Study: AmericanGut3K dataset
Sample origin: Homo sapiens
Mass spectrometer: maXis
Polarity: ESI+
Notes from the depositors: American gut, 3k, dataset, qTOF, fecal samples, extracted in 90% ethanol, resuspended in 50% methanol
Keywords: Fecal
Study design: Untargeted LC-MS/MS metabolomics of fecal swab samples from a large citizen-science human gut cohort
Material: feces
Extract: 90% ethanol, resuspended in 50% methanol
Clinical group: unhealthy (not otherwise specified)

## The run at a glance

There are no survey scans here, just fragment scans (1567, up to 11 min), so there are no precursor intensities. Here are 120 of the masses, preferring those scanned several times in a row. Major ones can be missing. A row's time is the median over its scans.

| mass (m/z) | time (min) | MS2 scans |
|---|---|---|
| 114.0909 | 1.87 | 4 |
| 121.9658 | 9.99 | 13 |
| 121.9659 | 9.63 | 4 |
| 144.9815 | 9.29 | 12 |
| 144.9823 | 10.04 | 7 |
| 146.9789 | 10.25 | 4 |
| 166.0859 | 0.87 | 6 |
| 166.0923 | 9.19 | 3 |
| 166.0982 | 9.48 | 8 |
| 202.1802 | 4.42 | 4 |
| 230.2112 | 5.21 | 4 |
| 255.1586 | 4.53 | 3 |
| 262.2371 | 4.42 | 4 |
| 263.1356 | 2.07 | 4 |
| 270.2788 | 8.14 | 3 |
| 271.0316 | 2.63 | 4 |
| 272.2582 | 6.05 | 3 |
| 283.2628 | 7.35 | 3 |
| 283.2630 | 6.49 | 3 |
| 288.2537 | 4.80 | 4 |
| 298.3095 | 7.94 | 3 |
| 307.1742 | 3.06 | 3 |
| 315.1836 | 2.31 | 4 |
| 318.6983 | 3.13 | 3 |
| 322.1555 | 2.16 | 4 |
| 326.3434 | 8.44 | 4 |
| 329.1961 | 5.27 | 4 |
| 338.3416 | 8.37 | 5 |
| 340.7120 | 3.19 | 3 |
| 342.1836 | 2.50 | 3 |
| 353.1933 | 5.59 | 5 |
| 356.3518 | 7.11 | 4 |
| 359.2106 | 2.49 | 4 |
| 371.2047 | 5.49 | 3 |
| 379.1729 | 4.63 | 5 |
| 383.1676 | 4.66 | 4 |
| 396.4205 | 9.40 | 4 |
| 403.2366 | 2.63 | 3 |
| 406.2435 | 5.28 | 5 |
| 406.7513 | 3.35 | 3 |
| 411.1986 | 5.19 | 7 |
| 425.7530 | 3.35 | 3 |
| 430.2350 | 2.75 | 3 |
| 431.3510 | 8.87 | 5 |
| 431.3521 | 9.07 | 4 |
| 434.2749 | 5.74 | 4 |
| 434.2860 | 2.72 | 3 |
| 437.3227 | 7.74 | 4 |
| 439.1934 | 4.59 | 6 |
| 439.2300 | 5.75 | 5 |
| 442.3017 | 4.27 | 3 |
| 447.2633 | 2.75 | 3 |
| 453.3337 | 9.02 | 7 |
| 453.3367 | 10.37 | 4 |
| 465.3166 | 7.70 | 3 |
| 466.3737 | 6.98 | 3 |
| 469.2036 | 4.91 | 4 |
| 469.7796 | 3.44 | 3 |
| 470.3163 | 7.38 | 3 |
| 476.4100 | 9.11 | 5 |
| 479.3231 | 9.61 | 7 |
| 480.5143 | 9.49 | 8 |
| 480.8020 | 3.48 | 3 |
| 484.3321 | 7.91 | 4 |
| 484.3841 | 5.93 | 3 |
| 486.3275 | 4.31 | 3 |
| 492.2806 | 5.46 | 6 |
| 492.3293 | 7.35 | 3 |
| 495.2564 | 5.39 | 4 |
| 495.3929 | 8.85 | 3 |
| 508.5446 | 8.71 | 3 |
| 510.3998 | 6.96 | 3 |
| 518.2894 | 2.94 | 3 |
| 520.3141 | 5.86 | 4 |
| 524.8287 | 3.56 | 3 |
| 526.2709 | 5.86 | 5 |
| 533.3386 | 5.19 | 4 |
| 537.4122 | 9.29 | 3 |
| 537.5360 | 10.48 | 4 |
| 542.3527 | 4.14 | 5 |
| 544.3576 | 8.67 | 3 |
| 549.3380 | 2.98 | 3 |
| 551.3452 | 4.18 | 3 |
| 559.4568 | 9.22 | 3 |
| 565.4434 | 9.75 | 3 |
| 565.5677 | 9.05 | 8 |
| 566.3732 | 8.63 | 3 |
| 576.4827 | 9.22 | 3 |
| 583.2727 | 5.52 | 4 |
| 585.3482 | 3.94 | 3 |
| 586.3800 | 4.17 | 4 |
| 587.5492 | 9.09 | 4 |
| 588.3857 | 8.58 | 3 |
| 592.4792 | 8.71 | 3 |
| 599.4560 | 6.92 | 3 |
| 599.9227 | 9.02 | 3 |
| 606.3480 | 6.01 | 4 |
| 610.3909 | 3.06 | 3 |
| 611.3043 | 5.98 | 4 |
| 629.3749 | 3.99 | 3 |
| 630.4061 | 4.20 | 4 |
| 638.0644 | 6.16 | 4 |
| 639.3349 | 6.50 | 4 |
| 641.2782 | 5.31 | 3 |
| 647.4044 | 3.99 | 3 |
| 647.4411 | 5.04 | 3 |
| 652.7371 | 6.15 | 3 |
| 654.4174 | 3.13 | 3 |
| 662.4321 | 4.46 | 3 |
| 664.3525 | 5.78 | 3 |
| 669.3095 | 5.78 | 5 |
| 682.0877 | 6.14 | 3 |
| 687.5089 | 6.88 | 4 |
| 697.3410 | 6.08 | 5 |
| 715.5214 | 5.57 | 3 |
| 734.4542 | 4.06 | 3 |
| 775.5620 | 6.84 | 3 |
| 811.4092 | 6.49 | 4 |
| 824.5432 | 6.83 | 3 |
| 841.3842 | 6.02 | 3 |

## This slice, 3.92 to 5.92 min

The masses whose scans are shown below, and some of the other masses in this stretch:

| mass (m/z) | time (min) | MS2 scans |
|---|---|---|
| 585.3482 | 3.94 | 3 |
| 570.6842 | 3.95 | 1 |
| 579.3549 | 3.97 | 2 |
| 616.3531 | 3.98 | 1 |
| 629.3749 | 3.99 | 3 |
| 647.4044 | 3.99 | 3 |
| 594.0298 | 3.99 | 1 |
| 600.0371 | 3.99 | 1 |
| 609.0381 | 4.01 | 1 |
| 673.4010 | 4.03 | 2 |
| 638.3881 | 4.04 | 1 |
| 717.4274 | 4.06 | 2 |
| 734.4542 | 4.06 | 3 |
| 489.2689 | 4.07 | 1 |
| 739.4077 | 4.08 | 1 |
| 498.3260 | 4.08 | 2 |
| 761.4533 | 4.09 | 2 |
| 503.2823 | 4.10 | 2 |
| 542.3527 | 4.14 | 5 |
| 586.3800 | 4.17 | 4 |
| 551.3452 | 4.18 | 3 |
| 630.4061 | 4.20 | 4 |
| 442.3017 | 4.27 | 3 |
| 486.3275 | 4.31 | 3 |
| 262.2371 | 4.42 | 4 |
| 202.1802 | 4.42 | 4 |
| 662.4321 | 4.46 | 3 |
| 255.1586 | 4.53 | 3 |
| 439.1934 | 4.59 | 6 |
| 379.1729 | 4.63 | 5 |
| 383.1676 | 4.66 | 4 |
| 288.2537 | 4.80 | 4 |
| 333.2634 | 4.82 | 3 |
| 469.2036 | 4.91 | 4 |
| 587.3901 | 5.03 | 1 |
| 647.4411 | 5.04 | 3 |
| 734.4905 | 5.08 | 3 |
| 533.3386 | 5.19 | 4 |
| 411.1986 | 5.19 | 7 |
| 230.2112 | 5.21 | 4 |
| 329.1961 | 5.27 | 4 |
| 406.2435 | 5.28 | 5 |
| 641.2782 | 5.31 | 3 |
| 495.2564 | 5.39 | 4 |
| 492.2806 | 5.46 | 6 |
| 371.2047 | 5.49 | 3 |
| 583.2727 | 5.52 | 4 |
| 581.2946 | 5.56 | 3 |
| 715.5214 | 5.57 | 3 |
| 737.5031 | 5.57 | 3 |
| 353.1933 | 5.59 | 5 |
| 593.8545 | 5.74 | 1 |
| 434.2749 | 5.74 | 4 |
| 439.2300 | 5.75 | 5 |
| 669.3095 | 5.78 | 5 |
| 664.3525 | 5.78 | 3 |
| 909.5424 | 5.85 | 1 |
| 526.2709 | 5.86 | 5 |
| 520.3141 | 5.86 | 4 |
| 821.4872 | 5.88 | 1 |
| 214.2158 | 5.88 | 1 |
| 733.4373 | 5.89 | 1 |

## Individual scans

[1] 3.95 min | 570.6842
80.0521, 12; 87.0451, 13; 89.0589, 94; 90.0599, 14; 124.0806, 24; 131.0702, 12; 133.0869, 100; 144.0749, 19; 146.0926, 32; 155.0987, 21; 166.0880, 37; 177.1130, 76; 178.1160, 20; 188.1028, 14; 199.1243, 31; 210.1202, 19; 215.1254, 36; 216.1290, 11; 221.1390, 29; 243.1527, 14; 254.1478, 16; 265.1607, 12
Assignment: Low-mass fragments fit 89.0589 C4H9O2+. No confident formula. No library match.

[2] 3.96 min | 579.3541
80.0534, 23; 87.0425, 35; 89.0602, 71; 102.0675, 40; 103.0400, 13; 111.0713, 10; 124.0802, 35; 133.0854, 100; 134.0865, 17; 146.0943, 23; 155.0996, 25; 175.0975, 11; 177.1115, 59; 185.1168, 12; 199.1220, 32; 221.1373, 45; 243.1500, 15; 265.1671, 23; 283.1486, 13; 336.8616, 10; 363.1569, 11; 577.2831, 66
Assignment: Ion formula probably C32H51O9+. This scan alone may not settle the call. (p = 0.82).
Peaks:
283.1486 C22H19+
185.1168 C10H17O3+

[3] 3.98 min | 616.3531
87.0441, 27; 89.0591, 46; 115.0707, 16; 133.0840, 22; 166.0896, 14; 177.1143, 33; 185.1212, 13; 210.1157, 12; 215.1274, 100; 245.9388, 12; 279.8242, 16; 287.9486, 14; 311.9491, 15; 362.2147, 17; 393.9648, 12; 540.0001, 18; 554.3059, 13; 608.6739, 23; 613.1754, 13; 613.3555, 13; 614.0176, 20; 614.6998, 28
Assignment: Low-mass fragments fit 89.0591 C4H9O2+, 87.0441 C4H7O2+. No confident formula. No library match.

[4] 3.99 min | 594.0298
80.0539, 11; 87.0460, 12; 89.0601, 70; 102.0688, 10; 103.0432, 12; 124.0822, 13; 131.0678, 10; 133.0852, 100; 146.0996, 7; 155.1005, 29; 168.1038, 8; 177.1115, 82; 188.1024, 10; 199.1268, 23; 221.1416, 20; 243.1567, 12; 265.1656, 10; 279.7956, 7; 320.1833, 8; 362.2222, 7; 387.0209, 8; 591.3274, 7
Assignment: Low-mass fragments fit 89.0601 C4H9O2+. No confident formula. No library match.

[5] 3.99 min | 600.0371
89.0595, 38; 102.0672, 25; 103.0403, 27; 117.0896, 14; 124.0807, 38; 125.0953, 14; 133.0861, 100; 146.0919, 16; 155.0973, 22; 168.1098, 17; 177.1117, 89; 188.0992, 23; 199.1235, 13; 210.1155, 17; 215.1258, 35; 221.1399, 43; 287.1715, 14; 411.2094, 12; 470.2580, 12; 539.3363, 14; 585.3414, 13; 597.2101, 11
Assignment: Low-mass fragments fit 133.0861 C6H13O3+, 89.0595 C4H9O2+. No confident formula. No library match.

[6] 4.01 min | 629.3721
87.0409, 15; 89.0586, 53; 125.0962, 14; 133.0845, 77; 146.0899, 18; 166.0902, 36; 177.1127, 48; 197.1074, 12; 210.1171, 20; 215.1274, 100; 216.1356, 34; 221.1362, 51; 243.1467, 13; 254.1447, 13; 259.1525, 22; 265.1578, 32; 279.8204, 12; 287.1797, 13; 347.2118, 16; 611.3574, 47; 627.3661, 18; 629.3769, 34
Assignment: Ion formula probably C29H57O14+. This scan alone may not settle the call.

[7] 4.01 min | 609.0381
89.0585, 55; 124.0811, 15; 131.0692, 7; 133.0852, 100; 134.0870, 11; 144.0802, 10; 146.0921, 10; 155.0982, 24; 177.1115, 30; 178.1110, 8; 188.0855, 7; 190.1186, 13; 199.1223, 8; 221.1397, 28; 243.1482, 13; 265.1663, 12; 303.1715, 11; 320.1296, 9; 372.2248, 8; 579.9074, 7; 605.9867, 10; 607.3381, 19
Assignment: Low-mass fragments fit 144.0802 C10H10N+, 89.0585 C4H9O2+. No confident formula. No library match.

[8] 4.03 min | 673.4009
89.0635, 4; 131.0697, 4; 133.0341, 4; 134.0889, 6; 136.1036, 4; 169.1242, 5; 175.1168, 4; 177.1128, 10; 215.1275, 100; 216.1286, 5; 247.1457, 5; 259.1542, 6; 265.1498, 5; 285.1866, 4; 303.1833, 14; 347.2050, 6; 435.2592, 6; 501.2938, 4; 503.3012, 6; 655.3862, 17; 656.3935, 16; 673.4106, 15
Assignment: Ion formula probably C31H61O15+. This scan alone may not settle the call. (p = 0.81).
Peaks:
655.3862 C31H59O14+ (H2O lost)
435.2592 C21H39O9+
347.2050 C17H31O7+
259.1542 C13H23O5+
215.1275 C11H19O4+
131.0697 C6H11O3+
Possible structures for C31H60O15 [M+H]+ (probability):
C#CCOCCOCCOCCOCCOCCOCCOCCOCCOCCOCCOCCOCCOCCOCCO: 0.10
not listed: 0.90

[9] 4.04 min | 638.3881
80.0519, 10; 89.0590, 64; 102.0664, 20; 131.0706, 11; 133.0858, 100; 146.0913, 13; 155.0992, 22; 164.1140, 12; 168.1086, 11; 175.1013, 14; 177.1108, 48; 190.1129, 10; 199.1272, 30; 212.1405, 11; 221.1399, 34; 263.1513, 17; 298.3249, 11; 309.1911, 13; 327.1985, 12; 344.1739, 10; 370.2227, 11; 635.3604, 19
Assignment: Low-mass fragments fit 146.0913 C5H12N3O2+, 131.0706 C6H11O3+, 89.0590 C4H9O2+. No confident formula. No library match.

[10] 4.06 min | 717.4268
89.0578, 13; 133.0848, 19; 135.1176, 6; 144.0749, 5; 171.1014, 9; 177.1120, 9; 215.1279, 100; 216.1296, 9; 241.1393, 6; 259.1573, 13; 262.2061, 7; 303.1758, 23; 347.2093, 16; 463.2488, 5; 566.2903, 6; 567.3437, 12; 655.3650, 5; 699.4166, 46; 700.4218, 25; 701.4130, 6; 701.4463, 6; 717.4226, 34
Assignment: Ion C33H65O16+, likely [M+H]+ of C33H64O16; structure open. This scan alone may not settle the call. (p = 0.79).
Peaks:
717.4226 precursor
699.4166 C33H63O15+ (H2O lost)
215.1279 C11H19O4+
171.1014 C9H15O3+
133.0848 C6H13O3+

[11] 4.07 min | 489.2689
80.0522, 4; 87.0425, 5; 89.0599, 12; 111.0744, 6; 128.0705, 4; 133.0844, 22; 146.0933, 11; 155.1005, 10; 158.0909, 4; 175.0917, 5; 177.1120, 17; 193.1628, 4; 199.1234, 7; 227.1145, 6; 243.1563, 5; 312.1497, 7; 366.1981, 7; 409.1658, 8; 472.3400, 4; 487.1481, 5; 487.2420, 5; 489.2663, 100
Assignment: Ion formula probably C24H41O10+.

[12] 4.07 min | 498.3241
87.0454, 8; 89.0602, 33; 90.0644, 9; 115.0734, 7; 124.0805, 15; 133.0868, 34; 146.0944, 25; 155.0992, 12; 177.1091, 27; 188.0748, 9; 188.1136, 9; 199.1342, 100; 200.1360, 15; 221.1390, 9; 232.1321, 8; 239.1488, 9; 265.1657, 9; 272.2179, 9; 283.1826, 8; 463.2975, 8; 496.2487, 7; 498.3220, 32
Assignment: Ion formula probably C23H48NO10+. This scan alone may not settle the call. (p = 0.69).
Peaks:
498.3220 precursor
265.1657 C12H25O6+
239.1488 C10H23O6+
232.1321 C14H18NO2+
221.1390 C10H21O5+
199.1342 C14H17N+•
89.0602 C4H9O2+

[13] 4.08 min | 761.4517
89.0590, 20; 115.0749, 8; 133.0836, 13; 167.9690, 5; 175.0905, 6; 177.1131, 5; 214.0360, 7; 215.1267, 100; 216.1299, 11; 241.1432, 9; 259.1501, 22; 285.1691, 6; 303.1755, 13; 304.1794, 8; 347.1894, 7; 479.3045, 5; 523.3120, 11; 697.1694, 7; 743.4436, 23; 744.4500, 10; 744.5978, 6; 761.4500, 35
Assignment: Ion C35H69O17+, likely [M+H]+ of C35H68O17; structure open. This scan alone may not settle the call. (p = 0.85).
Peaks:
761.4500 precursor
743.4436 C35H67O16+ (H2O lost)
523.3120 C25H47O11+
303.1755 C22H23O+
285.1691 C15H25O5+
241.1432 C13H21O4+
215.1267 C11H19O4+
115.0749 C6H11O2+
89.0590 C4H9O2+
Possible structures for C35H68O17 [M+H]+ (probability):
O=C(O)CCCCCCCC(=O)OCCOCCOCCOCCOCCOCCOCCOCCOCCOCCOCCOCCOCCO (in silico): 0.15
not listed: 0.85

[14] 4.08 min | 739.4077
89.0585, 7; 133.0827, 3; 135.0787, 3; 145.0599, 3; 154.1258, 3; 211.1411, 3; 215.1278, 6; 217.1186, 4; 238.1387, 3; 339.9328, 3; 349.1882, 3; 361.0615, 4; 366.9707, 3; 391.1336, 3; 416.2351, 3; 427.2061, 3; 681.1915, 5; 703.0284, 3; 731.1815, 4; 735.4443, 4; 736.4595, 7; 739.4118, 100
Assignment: Elutes with scan 10, and together they fit one molecule, C33H64O16, as [M+H]+ there and [M+Na]+ here. That would make the ion C33H64NaO16+.

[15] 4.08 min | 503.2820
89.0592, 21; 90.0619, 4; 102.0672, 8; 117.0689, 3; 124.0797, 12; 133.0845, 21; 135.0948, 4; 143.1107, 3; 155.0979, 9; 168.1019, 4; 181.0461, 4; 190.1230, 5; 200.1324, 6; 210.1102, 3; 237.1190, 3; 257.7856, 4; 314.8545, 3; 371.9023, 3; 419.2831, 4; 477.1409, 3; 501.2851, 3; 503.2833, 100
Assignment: Ion formula probably C23H44NaO10+. This ion alone may not settle the call.

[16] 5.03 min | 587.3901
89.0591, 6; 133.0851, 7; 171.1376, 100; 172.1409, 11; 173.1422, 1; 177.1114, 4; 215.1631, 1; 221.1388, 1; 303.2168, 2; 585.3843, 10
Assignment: Low-mass fragments fit 89.0591 C4H9O2+. Candidate ion formulas, none certain: C28H60O10P+, score 0.16. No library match.

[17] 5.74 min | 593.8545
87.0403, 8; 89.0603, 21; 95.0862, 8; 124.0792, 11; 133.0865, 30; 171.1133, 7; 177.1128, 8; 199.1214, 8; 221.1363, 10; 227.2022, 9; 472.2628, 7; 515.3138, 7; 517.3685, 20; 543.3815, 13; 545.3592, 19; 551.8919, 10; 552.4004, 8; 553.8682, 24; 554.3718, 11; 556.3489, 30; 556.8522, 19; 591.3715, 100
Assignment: Low-mass fragments fit 133.0865 C6H13O3+, 95.0862 C7H11+, 89.0603 C4H9O2+. No confident formula. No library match.

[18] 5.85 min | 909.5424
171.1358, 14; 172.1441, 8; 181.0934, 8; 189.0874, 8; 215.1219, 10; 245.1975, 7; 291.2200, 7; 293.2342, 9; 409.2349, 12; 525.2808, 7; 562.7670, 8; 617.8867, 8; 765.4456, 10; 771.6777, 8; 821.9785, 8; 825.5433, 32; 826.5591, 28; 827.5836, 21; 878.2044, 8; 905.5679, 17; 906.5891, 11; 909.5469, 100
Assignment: No confident formula. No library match.

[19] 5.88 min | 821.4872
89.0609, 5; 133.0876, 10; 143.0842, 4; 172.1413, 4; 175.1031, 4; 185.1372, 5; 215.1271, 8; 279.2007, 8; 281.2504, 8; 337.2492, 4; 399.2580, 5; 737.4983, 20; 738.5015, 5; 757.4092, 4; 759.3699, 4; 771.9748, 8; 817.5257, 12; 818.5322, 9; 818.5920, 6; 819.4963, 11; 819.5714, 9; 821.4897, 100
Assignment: Ion formula probably C39H74NaO16+. This ion alone may not settle the call.

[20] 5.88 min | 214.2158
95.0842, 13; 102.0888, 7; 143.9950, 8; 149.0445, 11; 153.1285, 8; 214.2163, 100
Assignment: Ion formula probably C13H28NO+.

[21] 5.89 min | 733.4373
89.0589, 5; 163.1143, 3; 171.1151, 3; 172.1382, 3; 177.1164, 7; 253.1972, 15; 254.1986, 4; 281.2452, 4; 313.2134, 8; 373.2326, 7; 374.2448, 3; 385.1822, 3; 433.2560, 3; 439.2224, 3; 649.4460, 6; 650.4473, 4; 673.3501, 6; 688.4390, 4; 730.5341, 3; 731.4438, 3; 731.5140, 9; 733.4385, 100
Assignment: Low-mass fragments fit 89.0589 C4H9O2+. No confident formula. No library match.

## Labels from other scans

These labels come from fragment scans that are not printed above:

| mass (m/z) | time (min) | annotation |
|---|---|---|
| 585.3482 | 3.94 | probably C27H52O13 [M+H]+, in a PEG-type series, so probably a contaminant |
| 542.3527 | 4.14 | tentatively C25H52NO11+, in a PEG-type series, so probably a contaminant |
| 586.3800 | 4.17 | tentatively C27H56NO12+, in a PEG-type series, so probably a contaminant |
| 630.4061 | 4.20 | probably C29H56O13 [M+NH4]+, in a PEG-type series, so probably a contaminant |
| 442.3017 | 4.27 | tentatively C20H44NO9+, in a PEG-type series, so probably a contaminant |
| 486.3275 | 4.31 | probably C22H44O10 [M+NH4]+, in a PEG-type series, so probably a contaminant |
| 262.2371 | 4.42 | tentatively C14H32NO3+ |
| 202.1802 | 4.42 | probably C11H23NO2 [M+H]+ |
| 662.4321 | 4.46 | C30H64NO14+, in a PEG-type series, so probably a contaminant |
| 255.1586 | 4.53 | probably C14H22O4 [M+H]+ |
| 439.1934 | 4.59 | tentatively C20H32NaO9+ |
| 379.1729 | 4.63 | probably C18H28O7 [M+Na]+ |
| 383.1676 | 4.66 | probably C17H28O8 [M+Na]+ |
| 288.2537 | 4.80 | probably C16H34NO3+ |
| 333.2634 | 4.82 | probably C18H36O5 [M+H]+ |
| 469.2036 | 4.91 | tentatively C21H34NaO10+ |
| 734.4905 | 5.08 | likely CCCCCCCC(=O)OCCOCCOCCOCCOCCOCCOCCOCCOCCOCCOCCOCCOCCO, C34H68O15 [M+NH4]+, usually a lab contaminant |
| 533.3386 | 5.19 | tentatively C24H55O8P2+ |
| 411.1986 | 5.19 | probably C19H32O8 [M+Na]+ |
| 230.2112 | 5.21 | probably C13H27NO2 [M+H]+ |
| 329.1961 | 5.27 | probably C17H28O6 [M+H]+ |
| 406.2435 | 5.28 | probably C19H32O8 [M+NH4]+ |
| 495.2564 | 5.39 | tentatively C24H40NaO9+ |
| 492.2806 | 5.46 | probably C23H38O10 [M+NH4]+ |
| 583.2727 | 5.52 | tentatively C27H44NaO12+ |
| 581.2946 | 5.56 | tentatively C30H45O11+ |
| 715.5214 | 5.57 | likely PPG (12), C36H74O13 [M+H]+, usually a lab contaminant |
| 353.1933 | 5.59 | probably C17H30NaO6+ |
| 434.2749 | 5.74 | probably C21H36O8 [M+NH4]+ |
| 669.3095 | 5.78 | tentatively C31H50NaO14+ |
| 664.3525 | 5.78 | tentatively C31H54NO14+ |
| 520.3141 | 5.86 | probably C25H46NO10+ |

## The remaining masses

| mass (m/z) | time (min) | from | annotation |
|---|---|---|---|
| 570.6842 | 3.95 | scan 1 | unlabelled |
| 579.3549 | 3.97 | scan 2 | tentatively C32H51O9+, in a PEG-type series, so probably a contaminant |
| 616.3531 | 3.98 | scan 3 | unlabelled |
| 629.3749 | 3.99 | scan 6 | tentatively C29H57O14+, in a PEG-type series, so probably a contaminant |
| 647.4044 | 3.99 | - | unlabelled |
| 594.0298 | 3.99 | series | likely an ethoxylated polymer, one of a series with steps of C2H4O |
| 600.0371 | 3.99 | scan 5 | unlabelled |
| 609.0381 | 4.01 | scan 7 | unlabelled |
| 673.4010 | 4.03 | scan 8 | tentatively C31H61O15+, in a PEG-type series, so probably a contaminant |
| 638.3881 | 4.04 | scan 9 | unlabelled |
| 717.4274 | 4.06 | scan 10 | probably C33H64O16 [M+H]+, in a PEG-type series, so probably a contaminant |
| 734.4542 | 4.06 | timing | probably [M+NH4]+ of the molecule that gives 717.4274 (C33H64O16), in a PEG-type series, so probably a contaminant |
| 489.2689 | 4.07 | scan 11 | tentatively C24H41O10+ |
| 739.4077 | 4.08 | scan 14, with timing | probably [M+Na]+ of the molecule that gives 717.4274 (C33H64O16), in a PEG-type series, so probably a contaminant |
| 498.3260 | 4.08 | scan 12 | tentatively C23H48NO10+, in a PEG-type series, so probably a contaminant |
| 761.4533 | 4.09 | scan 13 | probably C35H68O17 [M+H]+, in a PEG-type series, so probably a contaminant |
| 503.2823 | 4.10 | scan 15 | tentatively C23H44NaO10+ |
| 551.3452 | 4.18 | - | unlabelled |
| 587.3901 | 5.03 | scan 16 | unlabelled |
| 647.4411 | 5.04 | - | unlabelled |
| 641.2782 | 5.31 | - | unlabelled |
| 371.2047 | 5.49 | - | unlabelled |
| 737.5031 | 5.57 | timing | probably [M+Na]+ of the molecule that gives 715.5214 (likely PPG (12)), usually a lab contaminant |
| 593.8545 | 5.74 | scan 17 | unlabelled |
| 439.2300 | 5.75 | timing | probably [M+Na]+ of the molecule that gives 434.2749 (C21H36O8) |
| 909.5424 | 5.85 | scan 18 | unlabelled |
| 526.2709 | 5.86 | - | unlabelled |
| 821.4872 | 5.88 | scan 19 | tentatively C39H74NaO16+ |
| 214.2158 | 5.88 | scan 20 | tentatively C13H28NO+ |
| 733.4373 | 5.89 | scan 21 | unlabelled |

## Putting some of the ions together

- At 4.06 min, 3 masses probably come from one molecule, C33H64O16, in a PEG-type series, so probably a contaminant: 717.4274 [M+H]+, 739.4077 [M+Na]+ and 734.4542 [M+NH4]+.
- At 5.57 min, 2 masses probably come from one molecule, likely PPG (12) (C36H74O13), usually a lab contaminant: 715.5214 [M+H]+ and 737.5031 [M+Na]+.
- At 5.74 min, 2 masses probably come from one molecule, C21H36O8: 434.2749 [M+NH4]+ and 439.2300 [M+Na]+.